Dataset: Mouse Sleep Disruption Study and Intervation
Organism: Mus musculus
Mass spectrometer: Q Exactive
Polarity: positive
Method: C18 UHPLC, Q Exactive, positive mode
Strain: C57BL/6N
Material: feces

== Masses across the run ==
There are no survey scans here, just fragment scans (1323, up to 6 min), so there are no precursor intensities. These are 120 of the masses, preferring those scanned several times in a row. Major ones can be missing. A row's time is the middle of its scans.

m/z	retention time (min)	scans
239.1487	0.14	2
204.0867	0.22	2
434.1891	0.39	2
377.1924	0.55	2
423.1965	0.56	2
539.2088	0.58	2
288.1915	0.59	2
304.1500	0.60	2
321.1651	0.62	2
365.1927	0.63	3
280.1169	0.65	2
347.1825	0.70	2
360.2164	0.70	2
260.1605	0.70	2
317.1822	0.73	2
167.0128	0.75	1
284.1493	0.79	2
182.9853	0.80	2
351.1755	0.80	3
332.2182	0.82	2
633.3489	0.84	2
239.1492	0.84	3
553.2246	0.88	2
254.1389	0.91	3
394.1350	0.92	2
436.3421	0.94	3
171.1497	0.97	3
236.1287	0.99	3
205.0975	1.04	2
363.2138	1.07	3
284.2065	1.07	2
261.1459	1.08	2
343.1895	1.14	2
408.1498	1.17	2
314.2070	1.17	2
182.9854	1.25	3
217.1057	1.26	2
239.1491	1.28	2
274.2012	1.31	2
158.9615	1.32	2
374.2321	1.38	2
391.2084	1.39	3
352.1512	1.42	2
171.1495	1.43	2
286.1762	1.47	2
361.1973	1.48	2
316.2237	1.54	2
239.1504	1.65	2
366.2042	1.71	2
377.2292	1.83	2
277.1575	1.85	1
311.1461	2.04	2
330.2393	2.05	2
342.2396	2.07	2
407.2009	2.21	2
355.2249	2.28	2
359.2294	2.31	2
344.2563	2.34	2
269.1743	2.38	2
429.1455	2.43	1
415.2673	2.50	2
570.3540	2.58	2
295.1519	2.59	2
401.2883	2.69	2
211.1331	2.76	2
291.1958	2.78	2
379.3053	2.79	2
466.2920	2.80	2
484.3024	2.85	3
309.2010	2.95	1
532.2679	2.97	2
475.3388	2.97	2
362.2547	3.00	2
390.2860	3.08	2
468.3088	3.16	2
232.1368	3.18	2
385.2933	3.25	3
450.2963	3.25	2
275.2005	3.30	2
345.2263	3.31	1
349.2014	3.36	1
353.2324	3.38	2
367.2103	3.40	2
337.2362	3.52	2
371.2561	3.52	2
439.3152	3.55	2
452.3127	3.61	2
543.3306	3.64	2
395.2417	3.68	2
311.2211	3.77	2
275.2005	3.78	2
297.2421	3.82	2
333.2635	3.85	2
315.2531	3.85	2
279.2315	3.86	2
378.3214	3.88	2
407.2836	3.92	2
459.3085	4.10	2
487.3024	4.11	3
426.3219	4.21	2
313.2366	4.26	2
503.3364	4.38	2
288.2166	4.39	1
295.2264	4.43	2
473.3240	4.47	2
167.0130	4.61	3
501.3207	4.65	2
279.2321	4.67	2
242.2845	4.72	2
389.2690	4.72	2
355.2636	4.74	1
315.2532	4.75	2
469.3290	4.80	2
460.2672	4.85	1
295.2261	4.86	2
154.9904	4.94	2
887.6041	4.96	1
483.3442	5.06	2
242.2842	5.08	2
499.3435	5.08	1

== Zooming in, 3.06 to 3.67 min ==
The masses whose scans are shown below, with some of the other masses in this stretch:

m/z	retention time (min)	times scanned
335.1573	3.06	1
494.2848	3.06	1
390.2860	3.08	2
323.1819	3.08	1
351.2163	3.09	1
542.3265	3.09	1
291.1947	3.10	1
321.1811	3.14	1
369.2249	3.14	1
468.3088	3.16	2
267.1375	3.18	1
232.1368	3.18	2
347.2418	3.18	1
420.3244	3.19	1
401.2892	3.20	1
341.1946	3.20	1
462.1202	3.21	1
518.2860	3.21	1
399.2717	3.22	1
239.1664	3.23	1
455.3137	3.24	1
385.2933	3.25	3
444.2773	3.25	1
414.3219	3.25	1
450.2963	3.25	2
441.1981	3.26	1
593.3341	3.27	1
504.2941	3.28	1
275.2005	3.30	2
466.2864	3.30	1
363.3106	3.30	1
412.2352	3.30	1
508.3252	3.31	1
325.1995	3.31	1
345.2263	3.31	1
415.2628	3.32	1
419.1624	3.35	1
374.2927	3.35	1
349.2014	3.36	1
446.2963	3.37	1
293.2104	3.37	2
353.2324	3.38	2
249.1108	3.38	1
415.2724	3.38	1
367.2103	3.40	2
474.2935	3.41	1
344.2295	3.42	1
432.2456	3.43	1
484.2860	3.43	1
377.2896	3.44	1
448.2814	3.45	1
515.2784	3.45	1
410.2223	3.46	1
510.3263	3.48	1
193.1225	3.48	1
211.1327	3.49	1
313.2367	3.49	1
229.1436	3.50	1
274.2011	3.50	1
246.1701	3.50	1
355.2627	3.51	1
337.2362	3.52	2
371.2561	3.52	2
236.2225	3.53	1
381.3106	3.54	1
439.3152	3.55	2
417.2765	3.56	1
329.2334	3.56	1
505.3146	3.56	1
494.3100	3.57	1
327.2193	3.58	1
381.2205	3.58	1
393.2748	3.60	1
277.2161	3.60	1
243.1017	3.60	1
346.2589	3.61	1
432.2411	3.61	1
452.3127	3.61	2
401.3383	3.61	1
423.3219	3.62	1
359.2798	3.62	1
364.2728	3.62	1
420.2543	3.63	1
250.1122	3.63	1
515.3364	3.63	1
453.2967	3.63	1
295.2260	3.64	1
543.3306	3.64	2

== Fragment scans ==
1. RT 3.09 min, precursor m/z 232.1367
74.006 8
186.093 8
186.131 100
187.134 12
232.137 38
Ion C11H22NO2S+, likely [M+H]+ of C11H21NO2S; structure open. Class: Carboxylic acids and derivatives. This scan alone may not settle the call.
Possible structures for C11H21NO2S [M+H]+ (probability):
CCCCCC=CCNC(CS)C(=O)O: 0.35
CCC=CCCCNC(CCS)C(=O)O: 0.15
not listed: 0.50
Fragment ions:
74.006 C2H4NS+ (loss of C9H18O2)
186.131 C10H20NS+ (loss of CH2O2)
232.137 C11H22NO2S+ precursor

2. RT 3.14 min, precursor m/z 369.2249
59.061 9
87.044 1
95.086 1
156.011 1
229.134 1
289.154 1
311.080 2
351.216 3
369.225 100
Ion formula probably C18H34NaO6+. Another ion of the same compound would help confirm this.

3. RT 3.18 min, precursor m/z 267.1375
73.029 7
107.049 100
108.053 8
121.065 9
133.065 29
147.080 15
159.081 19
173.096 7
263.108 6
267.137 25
Ion C18H19O2+, likely [M+H]+ of C18H18O2; structure open.
Possible structures for C18H18O2 [M+H]+ (probability):
4b,5,6,10b,11,12-hexahydrochrysene-2,8-diol, Oc1ccc2c(c1)CCC1c3ccc(O)cc3CCC21: 0.08
Oc1ccc2c(c1)CCC1(C2)Cc2ccc(O)cc2C1: 0.05
Oc1ccc2c(c1)CC1(CC2)Cc2ccc(O)cc2C1: 0.04
not listed: 0.83
Fragment ions:
73.029 C3H5O2+ (loss of C15H14)
107.049 C7H7O+ (loss of C11H12O)
121.065 C8H9O+ (loss of C10H10O)
133.065 C9H9O+ (loss of C9H10O)
147.080 C10H11O+ (loss of C8H8O)
159.081 C11H11O+ (loss of C7H8O)
173.096 C12H13O+ (loss of C6H6O)
267.137 C18H19O2+ precursor

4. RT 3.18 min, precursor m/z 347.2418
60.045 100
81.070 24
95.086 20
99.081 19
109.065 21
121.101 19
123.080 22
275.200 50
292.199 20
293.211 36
Ion formula probably C18H35O6+.
Fragment ions:
81.070 C6H9+
95.086 C7H11+
99.081 C6H11O+
109.065 C7H9O+
121.101 C9H13+
123.080 C8H11O+
275.200 C18H27O2+
293.211 C18H29O3+ (loss of 3 H2O)

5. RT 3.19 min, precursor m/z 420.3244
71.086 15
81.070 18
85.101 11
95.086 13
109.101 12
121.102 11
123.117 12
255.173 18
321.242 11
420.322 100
Small ions: 123.117 C9H15+, 121.102 C9H13+, 109.101 C8H13+, 95.086 C7H11+, 85.101 C6H13+, 81.070 C6H9+, 71.086 C5H11+. Formula candidates: C24H42N3O3+, score 0.50; C29H42NO+, score 0.10. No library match.

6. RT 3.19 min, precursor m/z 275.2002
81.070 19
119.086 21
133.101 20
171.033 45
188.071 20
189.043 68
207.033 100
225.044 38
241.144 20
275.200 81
Ion formula probably C18H27O2+. Some main peaks are unassigned, so the spectrum may be mixed.

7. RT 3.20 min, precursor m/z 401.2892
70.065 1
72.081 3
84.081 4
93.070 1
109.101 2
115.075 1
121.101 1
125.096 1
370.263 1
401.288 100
Small ions: 121.101 C9H13+, 109.101 C8H13+, 93.070 C7H9+, 84.081 C5H10N+, 72.081 C4H10N+, 70.065 C4H8N+. Often a marker: 84.081 (lysine or pipecolate immonium), 70.065 (proline immonium); isomers are possible. Formula: undetermined. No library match.

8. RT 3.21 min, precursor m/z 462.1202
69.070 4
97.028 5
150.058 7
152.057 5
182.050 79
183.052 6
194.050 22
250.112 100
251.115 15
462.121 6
[M+H]+ of C16H24N5O7PS, probably 2-methylthio-N(6)-dimethylallyladenine 5'-monophosphate, CSc1nc(NCC=C(C)C)c2ncn(C3OC(COP(=O)(O)O)C(O)C3O)c2n1. Class: Purine nucleotides.
Possible structures for C16H24N5O7PS [M+H]+ (probability):
2-methylthio-N(6)-dimethylallyladenine 5'-monophosphate, CSc1nc(NCC=C(C)C)c2ncn(C3OC(COP(=O)(O)O)C(O)C3O)c2n1: 0.74
not listed: 0.26
Fragment ions:
69.070 C5H9+ (piece *CC=C(C)C)
97.028 C5H5O2+
150.058 C5H12NO2S+
152.057 C5H6N5O+
182.050 C6H8N5S+
194.050 C7H8N5S+
462.121 C16H25N5O7PS+ precursor

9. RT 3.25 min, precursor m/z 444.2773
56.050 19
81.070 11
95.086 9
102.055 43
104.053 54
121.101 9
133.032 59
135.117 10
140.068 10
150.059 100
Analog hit: FA 18:3 amide of methionine | [M+H]+ | delta +34.0055 | +H2O2. Likely C23H41NO5S, observed as [M+H]+. Suggests two hydroxyls across a double bond. Treat the relationship as a lead only.
Fragment ions:
56.050 C3H6N+
81.070 C6H9+
95.086 C7H11+
102.055 C4H8NO2+
104.053 C4H10NS+
121.101 C9H13+
133.032 C5H9O2S+
135.117 C10H15+
150.059 C5H12NO2S+

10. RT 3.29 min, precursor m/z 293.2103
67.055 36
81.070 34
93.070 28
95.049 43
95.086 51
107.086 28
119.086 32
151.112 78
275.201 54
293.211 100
Composition C18H29O3+; not identified further.
Fragment ions:
67.055 C5H7+
81.070 C6H9+
93.070 C7H9+
95.049 C6H7O+ (loss of C12H22O2)
95.086 C7H11+ (loss of C11H18O3)
107.086 C8H11+ (loss of C10H18O3)
119.086 C9H11+ (loss of C9H18O3)
151.112 C10H15O+ (loss of C8H14O2)
275.201 C18H27O2+ (loss of H2O)
293.211 C18H29O3+ precursor

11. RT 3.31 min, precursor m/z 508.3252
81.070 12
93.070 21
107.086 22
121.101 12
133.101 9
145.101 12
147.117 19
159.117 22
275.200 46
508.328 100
Small ions: 159.117 C12H15+, 147.117 C11H15+, 145.101 C11H13+, 133.101 C10H13+, 121.101 C9H13+, 107.086 C8H11+, 93.070 C7H9+, 81.070 C6H9+. Formula candidates: C28H46NO7+, score 0.19. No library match.

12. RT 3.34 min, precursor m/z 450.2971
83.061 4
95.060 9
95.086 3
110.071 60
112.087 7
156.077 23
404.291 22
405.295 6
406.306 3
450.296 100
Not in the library, but it fragments like FA 18:2 amide of histidine offset by +31.9898 = +O2. That gives C24H39N3O5 ([M+H]+). Most simply two more oxygens, position undetermined. The formula is firmer than the structure.
Fragment ions:
83.061 C4H7N2+
95.060 C5H7N2+
95.086 C7H11+
110.071 C5H8N3+
112.087 C5H10N3+
156.077 C6H10N3O2+
404.291 C23H38N3O3+ (loss of CH2O2)
450.296 C24H40N3O5+ precursor

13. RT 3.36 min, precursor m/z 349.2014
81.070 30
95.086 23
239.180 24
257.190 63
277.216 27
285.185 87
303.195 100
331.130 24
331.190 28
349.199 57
Ion C20H29O5+, likely [M+H]+ of C20H28O5; structure open.
Possible structures for C20H28O5 [M+H]+ (probability):
Gibberellin A53, C=C1CC23CC1(O)CCC2C1(C)CCCC(C)(C(=O)O)C1C3C(=O)O: 0.09
C=C1CC23CC1CCC2C1(CO)CCCC(C)(C(=O)O)C1C3C(=O)O: 0.07
C=C1CC2(C=O)CC1CCC2C1(C)CCCC(C)(C(=O)O)C1C(=O)O: 0.03
not listed: 0.81
Fragment ions:
81.070 C6H9+
95.086 C7H11+
239.180 C18H23+ (loss of C2H6O5)
257.190 C18H25O+ (loss of C2H4O4)
277.216 C18H29O2+ (loss of C2O3)
285.185 C19H25O2+ (loss of CH2O2 + H2O)
303.195 C19H27O3+ (loss of CH2O2)
331.190 C20H27O4+ (loss of H2O)
349.199 C20H29O5+ precursor

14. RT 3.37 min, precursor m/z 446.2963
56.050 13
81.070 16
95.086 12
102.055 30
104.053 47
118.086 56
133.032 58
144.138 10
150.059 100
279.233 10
Ion C23H44NO5S+, likely [M+H]+ of C23H43NO5S; structure open.
Fragment ions:
56.050 C3H6N+
81.070 C6H9+
95.086 C7H11+
102.055 C4H8NO2+
104.053 C4H10NS+
118.086 C5H12NO2+
133.032 C5H9O2S+
144.138 C8H18NO+
150.059 C5H12NO2S+
279.233 C18H31O2+ (loss of C5H13NO3S)

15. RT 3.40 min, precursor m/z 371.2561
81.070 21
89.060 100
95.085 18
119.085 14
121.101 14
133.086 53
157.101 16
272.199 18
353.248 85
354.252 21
Composition C24H35O3+; not identified further. Class: Steroids and steroid derivatives.
Fragment ions:
81.070 C6H9+
95.085 C7H11+
119.085 C9H11+
121.101 C9H13+
157.101 C12H13+
353.248 C24H33O2+ (loss of H2O)

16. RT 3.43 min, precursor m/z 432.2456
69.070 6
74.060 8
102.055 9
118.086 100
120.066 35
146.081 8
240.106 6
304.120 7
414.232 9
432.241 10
Small ions: 146.081 C6H12NO3+, 120.066 C4H10NO3+, 118.086 C5H12NO2+, 102.055 C4H8NO2+, 74.060 C3H8NO+, 69.070 C5H9+. Formula: undetermined. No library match.

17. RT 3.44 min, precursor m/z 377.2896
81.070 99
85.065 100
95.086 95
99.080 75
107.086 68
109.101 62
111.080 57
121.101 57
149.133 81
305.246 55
Composition C20H41O6+; not identified further.
Fragment ions:
81.070 C6H9+
85.065 C5H9O+
95.086 C7H11+
99.080 C6H11O+
107.086 C8H11+
109.101 C8H13+
111.080 C7H11O+
121.101 C9H13+
149.133 C11H17+

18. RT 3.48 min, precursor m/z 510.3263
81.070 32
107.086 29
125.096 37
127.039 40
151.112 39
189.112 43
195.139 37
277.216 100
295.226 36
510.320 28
Composition C24H48NO10+; not identified further.
Fragment ions:
81.070 C6H9+
107.086 C8H11+
125.096 C8H13O+
127.039 C6H7O3+
151.112 C10H15O+
189.112 C9H17O4+
195.139 C12H19O2+
277.216 C18H29O2+

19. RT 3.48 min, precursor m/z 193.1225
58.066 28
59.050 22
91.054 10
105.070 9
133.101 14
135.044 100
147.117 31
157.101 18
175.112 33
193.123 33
Composition C12H17O2+; not identified further.
Fragment ions:
59.050 C3H7O+ (loss of C9H10O)
91.054 C7H7+ (loss of C5H10O2)
105.070 C8H9+ (loss of C4H8O2)
133.101 C10H13+ (loss of C2H4O2)
135.044 C8H7O2+ (loss of C4H10)
147.117 C11H15+ (loss of CH2O2)
157.101 C12H13+ (loss of 2 H2O)
175.112 C12H15O+ (loss of H2O)
193.123 C12H17O2+ precursor

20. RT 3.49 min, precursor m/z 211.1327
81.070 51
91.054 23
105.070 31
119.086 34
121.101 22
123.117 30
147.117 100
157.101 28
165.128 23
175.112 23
A weak lead: FA 12:2;O2, C12H20O4, [M+H-H2O]+.
Fragment ions:
81.070 C6H9+ (loss of C6H10O3)
91.054 C7H7+ (loss of C5H12O3)
105.070 C8H9+ (loss of C4H10O3)
119.086 C9H11+ (loss of C3H8O3)
121.101 C9H13+ (loss of C3H6O3)
123.117 C9H15+ (loss of C3H4O3)
147.117 C11H15+ (loss of CH2O2 + H2O)
157.101 C12H13+ (loss of 3 H2O)
165.128 C11H17O+ (loss of CH2O2)
175.112 C12H15O+ (loss of 2 H2O)

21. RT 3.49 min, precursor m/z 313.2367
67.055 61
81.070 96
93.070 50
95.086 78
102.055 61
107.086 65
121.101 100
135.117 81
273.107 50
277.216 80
Composition C18H33O4+; not identified further.
Fragment ions:
67.055 C5H7+
81.070 C6H9+
93.070 C7H9+
95.086 C7H11+
107.086 C8H11+
121.101 C9H13+ (loss of C9H20O4)
135.117 C10H15+ (loss of C8H18O4)
277.216 C18H29O2+ (loss of 2 H2O)

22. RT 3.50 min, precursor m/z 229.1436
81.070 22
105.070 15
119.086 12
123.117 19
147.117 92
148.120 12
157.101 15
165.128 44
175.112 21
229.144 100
Comes out with scan 20, and the two masses fit one molecule, C12H20O4, as [M+H-H2O]+ there and [M+H]+ here. C12H20O4, [M+H]+: FA 12:2;O2 or an isomer (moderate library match).
Fragment ions:
81.070 C6H9+ (loss of C6H12O4)
105.070 C8H9+
119.086 C9H11+
123.117 C9H15+ (loss of C3H6O4)
147.117 C11H15+
157.101 C12H13+
165.128 C11H17O+ (loss of CH2O2 + H2O)
175.112 C12H15O+ (loss of 3 H2O)
229.144 C12H21O4+ precursor

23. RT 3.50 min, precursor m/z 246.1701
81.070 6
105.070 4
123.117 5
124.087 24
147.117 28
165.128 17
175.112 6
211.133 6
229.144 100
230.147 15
Appears at about the same time as scan 20, and together they fit one molecule, C12H20O4, as [M+H-H2O]+ there and [M+NH4]+ here. Probably FA 12:2;O2, C12H20O4, as [M+NH4]+.
Fragment ions:
81.070 C6H9+ (loss of C6H15NO4)
105.070 C8H9+
123.117 C9H15+ (loss of C3H9NO4)
147.117 C11H15+
165.128 C11H17O+
175.112 C12H15O+
211.133 C12H19O3+ (loss of H2O + NH3)
229.144 C12H21O4+ (loss of NH3)

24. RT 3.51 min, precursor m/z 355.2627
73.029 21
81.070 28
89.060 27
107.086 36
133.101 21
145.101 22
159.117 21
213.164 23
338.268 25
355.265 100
Composition C24H35O2+; not identified further.
Possible structures for C24H38O4 [M+H-2H2O]+ (probability):
Apocholic acid, CC(CCC(=O)O)C1CCC2=C3CCC4CC(O)CCC4(C)C3CC(O)C21C: 0.07
7alpha-hydroxy-3-oxo-5beta-cholan-24-oate, CC(CCC(=O)O)C1CCC2C3C(O)CC4CC(=O)CCC4(C)C3CCC12C: 0.04
not listed: 0.89
Fragment ions:
73.029 C3H5O2+
81.070 C6H9+
107.086 C8H11+
133.101 C10H13+
145.101 C11H13+
159.117 C12H15+ (loss of C12H20O2)
213.164 C16H21+ (loss of C8H14O2)
355.265 C24H35O2+ precursor

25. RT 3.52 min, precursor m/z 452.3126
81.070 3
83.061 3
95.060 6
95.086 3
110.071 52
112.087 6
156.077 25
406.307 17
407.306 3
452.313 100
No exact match. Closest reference: FA 18:2 amide of histidine ([M+H]+ 418.3064), shifted by +34.0055 (+H2O2). So [M+H]+ of C24H41N3O5. The scaffold is a hypothesis.
Fragment ions:
81.070 C6H9+
83.061 C4H7N2+
95.060 C5H7N2+
95.086 C7H11+
110.071 C5H8N3+
112.087 C5H10N3+
156.077 C6H10N3O2+
406.307 C23H40N3O3+ (loss of CH2O2)
452.313 C24H42N3O5+ precursor

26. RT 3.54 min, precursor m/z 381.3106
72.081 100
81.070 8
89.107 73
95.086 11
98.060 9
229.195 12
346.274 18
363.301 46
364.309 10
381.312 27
Ion C22H41N2O3+, likely [M+H]+ of C22H40N2O3; structure open.
Possible structures for C22H40N2O3 [M+H]+ (probability):
CCCCCC(O)C=CC1CCC(=O)C1CCCCC(=O)NCCCCN (in silico): 0.11
not listed: 0.89
Fragment ions:
72.081 C4H10N+
81.070 C6H9+
89.107 C4H13N2+
95.086 C7H11+
98.060 C5H8NO+
346.274 C22H36NO2+ (loss of H2O + NH3)
363.301 C22H39N2O2+ (loss of H2O)
381.312 C22H41N2O3+ precursor

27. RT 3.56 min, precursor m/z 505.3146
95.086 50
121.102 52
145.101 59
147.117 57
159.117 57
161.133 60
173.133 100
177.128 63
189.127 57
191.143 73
Ion C29H45O7+, likely [M+H]+ of C29H44O7; structure open.
Fragment ions:
95.086 C7H11+
121.102 C9H13+
145.101 C11H13+
147.117 C11H15+
159.117 C12H15+
161.133 C12H17+
173.133 C13H17+
177.128 C12H17O+
189.127 C13H17O+
191.143 C13H19O+

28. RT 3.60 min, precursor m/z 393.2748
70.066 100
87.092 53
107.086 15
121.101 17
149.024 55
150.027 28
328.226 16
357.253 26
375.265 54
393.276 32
Ion C22H37N2O4+, likely [M+H]+ of C22H36N2O4; structure open.
Fragment ions:
70.066 C4H8N+
87.092 C4H11N2+
107.086 C8H11+
121.101 C9H13+
149.024 C8H5O3+
328.226 C21H30NO2+
357.253 C22H33N2O2+ (loss of 2 H2O)
375.265 C22H35N2O3+ (loss of H2O)
393.276 C22H37N2O4+ precursor

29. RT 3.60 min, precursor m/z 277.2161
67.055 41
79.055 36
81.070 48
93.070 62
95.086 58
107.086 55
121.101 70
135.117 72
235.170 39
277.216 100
Composition C18H29O2+; not identified further.
Fragment ions:
67.055 C5H7+
79.055 C6H7+ (loss of C12H22O2)
81.070 C6H9+ (loss of C12H20O2)
93.070 C7H9+ (loss of C11H20O2)
95.086 C7H11+ (loss of C11H18O2)
107.086 C8H11+ (loss of C10H18O2)
121.101 C9H13+ (loss of C9H16O2)
135.117 C10H15+ (loss of C8H14O2)
235.170 C15H23O2+ (loss of C3H6)
277.216 C18H29O2+ precursor

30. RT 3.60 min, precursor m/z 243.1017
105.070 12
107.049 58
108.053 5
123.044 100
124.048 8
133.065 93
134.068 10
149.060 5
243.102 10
Putatively Equol (C15H14O3, [M+H]+): Oc1ccc(C2COc3cc(O)ccc3C2)cc1.
Fragment ions:
105.070 C8H9+ (loss of C7H6O3)
107.049 C7H7O+ hydroxybenzyl
123.044 C7H7O2+ (loss of C8H8O)
133.065 C9H9O+ (loss of C6H6O2)
149.060 C9H9O2+ (piece *C1COc2cc(O)ccc2C1)
243.102 C15H15O3+ precursor

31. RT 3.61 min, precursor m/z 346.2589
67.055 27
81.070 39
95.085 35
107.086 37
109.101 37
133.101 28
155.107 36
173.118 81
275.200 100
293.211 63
Ion C18H36NO5+, likely [M+NH4]+ of C18H32O5; structure open. Class: Fatty Acyls.
Fragment ions:
67.055 C5H7+
81.070 C6H9+
95.085 C7H11+
107.086 C8H11+
109.101 C8H13+
133.101 C10H13+
155.107 C9H15O2+ (loss of C9H21NO3)
173.118 C9H17O3+ (loss of C9H19NO2)
275.200 C18H27O2+
293.211 C18H29O3+ (loss of 2 H2O + NH3)

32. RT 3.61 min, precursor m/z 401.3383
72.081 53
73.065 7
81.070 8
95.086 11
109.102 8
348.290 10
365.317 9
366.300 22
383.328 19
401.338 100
Ion C22H45N2O4+, likely [M+H]+ of C22H44N2O4; structure open.
Fragment ions:
72.081 C4H10N+
73.065 C4H9O+
81.070 C6H9+
95.086 C7H11+
109.102 C8H13+
348.290 C22H38NO2+ (loss of 2 H2O + NH3)
365.317 C22H41N2O2+ (loss of 2 H2O)
366.300 C22H40NO3+ (loss of H2O + NH3)
383.328 C22H43N2O3+ (loss of H2O)
401.338 C22H45N2O4+ precursor

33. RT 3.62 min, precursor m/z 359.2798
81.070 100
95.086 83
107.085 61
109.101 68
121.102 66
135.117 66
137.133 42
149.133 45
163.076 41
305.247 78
Ion C20H39O5+, likely [M+H]+ of C20H38O5; structure open.
Fragment ions:
81.070 C6H9+
95.086 C7H11+
107.085 C8H11+
109.101 C8H13+
121.102 C9H13+
135.117 C10H15+
137.133 C10H17+
149.133 C11H17+
163.076 C10H11O2+
305.247 C20H33O2+ (loss of 3 H2O)

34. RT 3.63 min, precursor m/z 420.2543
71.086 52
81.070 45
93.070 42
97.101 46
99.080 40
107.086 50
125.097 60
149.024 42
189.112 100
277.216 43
Small ions: 125.097 C8H13O+, 107.086 C8H11+, 97.101 C7H13+, 93.070 C7H9+, 81.070 C6H9+, 71.086 C5H11+. Formula: undetermined. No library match.

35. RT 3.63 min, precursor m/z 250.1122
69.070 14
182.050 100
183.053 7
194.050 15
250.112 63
Composition C11H16N5S+; not identified further.
Fragment ions:
69.070 C5H9+ (loss of C6H7N5S)
182.050 C6H8N5S+ (loss of C5H8)
194.050 C7H8N5S+ (loss of C4H8)
250.112 C11H16N5S+ precursor

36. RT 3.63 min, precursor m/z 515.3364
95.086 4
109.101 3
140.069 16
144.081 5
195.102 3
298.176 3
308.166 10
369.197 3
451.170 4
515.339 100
Small ions: 144.081 C10H10N+, 109.101 C8H13+, 95.086 C7H11+. Formula: undetermined. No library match.

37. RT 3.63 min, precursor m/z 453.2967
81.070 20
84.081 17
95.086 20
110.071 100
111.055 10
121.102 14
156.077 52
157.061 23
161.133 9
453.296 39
Ion formula probably C24H41N2O6+. This scan alone may not settle the call.

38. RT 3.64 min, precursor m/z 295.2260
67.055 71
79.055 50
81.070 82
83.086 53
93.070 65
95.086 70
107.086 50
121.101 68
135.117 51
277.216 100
Composition C18H31O3+; not identified further.
Fragment ions:
67.055 C5H7+
79.055 C6H7+
81.070 C6H9+
83.086 C6H11+
93.070 C7H9+
95.086 C7H11+
107.086 C8H11+ (loss of C10H20O3)
121.101 C9H13+ (loss of C9H18O3)
135.117 C10H15+ (loss of C8H16O3)
277.216 C18H29O2+ (loss of H2O)

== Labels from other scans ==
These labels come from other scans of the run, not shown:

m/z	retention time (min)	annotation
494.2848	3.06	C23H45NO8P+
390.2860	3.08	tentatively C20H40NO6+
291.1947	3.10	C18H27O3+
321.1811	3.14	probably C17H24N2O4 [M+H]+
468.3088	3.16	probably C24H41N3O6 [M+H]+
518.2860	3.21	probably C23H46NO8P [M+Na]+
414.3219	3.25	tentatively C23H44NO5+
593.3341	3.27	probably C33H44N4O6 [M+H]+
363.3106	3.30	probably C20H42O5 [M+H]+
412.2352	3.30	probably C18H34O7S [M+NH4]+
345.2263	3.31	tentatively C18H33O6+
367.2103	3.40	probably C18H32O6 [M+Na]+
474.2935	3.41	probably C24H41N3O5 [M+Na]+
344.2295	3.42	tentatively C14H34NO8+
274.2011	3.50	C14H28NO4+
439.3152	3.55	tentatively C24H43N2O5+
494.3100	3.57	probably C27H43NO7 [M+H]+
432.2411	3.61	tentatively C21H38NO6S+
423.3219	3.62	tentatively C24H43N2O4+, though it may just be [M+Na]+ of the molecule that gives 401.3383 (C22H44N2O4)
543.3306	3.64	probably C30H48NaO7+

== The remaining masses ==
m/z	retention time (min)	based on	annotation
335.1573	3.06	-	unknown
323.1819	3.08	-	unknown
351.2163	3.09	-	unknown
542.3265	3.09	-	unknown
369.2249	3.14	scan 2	tentatively C18H34NaO6+
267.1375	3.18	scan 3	probably C18H18O2 [M+H]+
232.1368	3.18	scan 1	probably C11H21NO2S [M+H]+
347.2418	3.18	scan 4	tentatively C18H35O6+
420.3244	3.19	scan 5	unknown
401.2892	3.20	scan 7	unknown
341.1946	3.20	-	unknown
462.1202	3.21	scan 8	likely 2-methylthio-N(6)-dimethylallyladenine 5'-monophosphate, C16H24N5O7PS [M+H]+
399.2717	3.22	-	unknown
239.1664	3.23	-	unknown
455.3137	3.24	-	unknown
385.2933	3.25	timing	probably [M+Na]+ of the molecule that gives 363.3106 (C20H42O5)
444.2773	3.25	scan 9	probably C23H41NO5S [M+H]+
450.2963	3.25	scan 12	probably C24H39N3O5 [M+H]+
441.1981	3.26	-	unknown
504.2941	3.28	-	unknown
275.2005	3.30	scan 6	tentatively C18H27O2+ (the spectrum may be mixed)
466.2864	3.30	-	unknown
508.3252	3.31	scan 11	unknown
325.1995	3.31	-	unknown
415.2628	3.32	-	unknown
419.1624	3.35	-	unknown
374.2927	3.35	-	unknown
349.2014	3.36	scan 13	probably C20H28O5 [M+H]+
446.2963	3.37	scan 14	probably C23H43NO5S [M+H]+
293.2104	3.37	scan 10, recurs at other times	C18H29O3+ (perhaps background, or a peak's tail)
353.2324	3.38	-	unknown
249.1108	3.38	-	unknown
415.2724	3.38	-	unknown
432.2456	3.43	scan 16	unknown
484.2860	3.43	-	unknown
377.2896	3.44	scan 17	C20H41O6+
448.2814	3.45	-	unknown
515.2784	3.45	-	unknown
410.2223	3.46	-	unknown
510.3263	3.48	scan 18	C24H48NO10+
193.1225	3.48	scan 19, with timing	probably [M+H-2H2O]+ of the molecule that gives 246.1701 (likely FA 12:2;O2)
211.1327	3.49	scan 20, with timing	probably [M+H-H2O]+ of the molecule that gives 246.1701 (likely FA 12:2;O2)
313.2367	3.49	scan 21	C18H33O4+
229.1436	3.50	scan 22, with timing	probably [M+H]+ of the molecule that gives 246.1701 (likely FA 12:2;O2)
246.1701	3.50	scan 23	likely FA 12:2;O2, C12H20O4 [M+NH4]+
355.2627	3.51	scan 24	C24H35O2+
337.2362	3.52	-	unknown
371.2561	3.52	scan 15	C24H35O3+
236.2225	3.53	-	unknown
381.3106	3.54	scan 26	probably C22H40N2O3 [M+H]+
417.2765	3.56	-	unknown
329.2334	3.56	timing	probably [M+H]+ of the molecule that gives 346.2589 (C18H32O5)
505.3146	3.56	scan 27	probably C29H44O7 [M+H]+
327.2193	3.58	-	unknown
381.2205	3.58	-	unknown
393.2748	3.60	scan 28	probably C22H36N2O4 [M+H]+
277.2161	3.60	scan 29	C18H29O2+
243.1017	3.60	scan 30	putatively Equol, C15H14O3 [M+H]+
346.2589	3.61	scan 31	probably C18H32O5 [M+NH4]+
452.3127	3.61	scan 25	probably C24H41N3O5 [M+H]+
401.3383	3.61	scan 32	probably C22H44N2O4 [M+H]+
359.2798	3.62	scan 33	probably C20H38O5 [M+H]+
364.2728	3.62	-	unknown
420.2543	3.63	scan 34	unknown
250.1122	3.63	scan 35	C11H16N5S+
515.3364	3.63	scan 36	unknown
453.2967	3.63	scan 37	tentatively C24H41N2O6+
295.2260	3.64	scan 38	C18H31O3+

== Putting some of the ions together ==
- At 3.30 min, 2 masses probably come from one molecule, C20H42O5: 363.3106 [M+H]+ and 385.2933 [M+Na]+.
- At 3.50 min, 4 masses probably come from one molecule, likely FA 12:2;O2 (C12H20O4): 246.1701 [M+NH4]+, 229.1436 [M+H]+, 211.1327 [M+H-H2O]+ and 193.1225 [M+H-2H2O]+.
- At 3.61 min, 2 masses probably come from one molecule, C18H32O5: 346.2589 [M+NH4]+ and 329.2334 [M+H]+.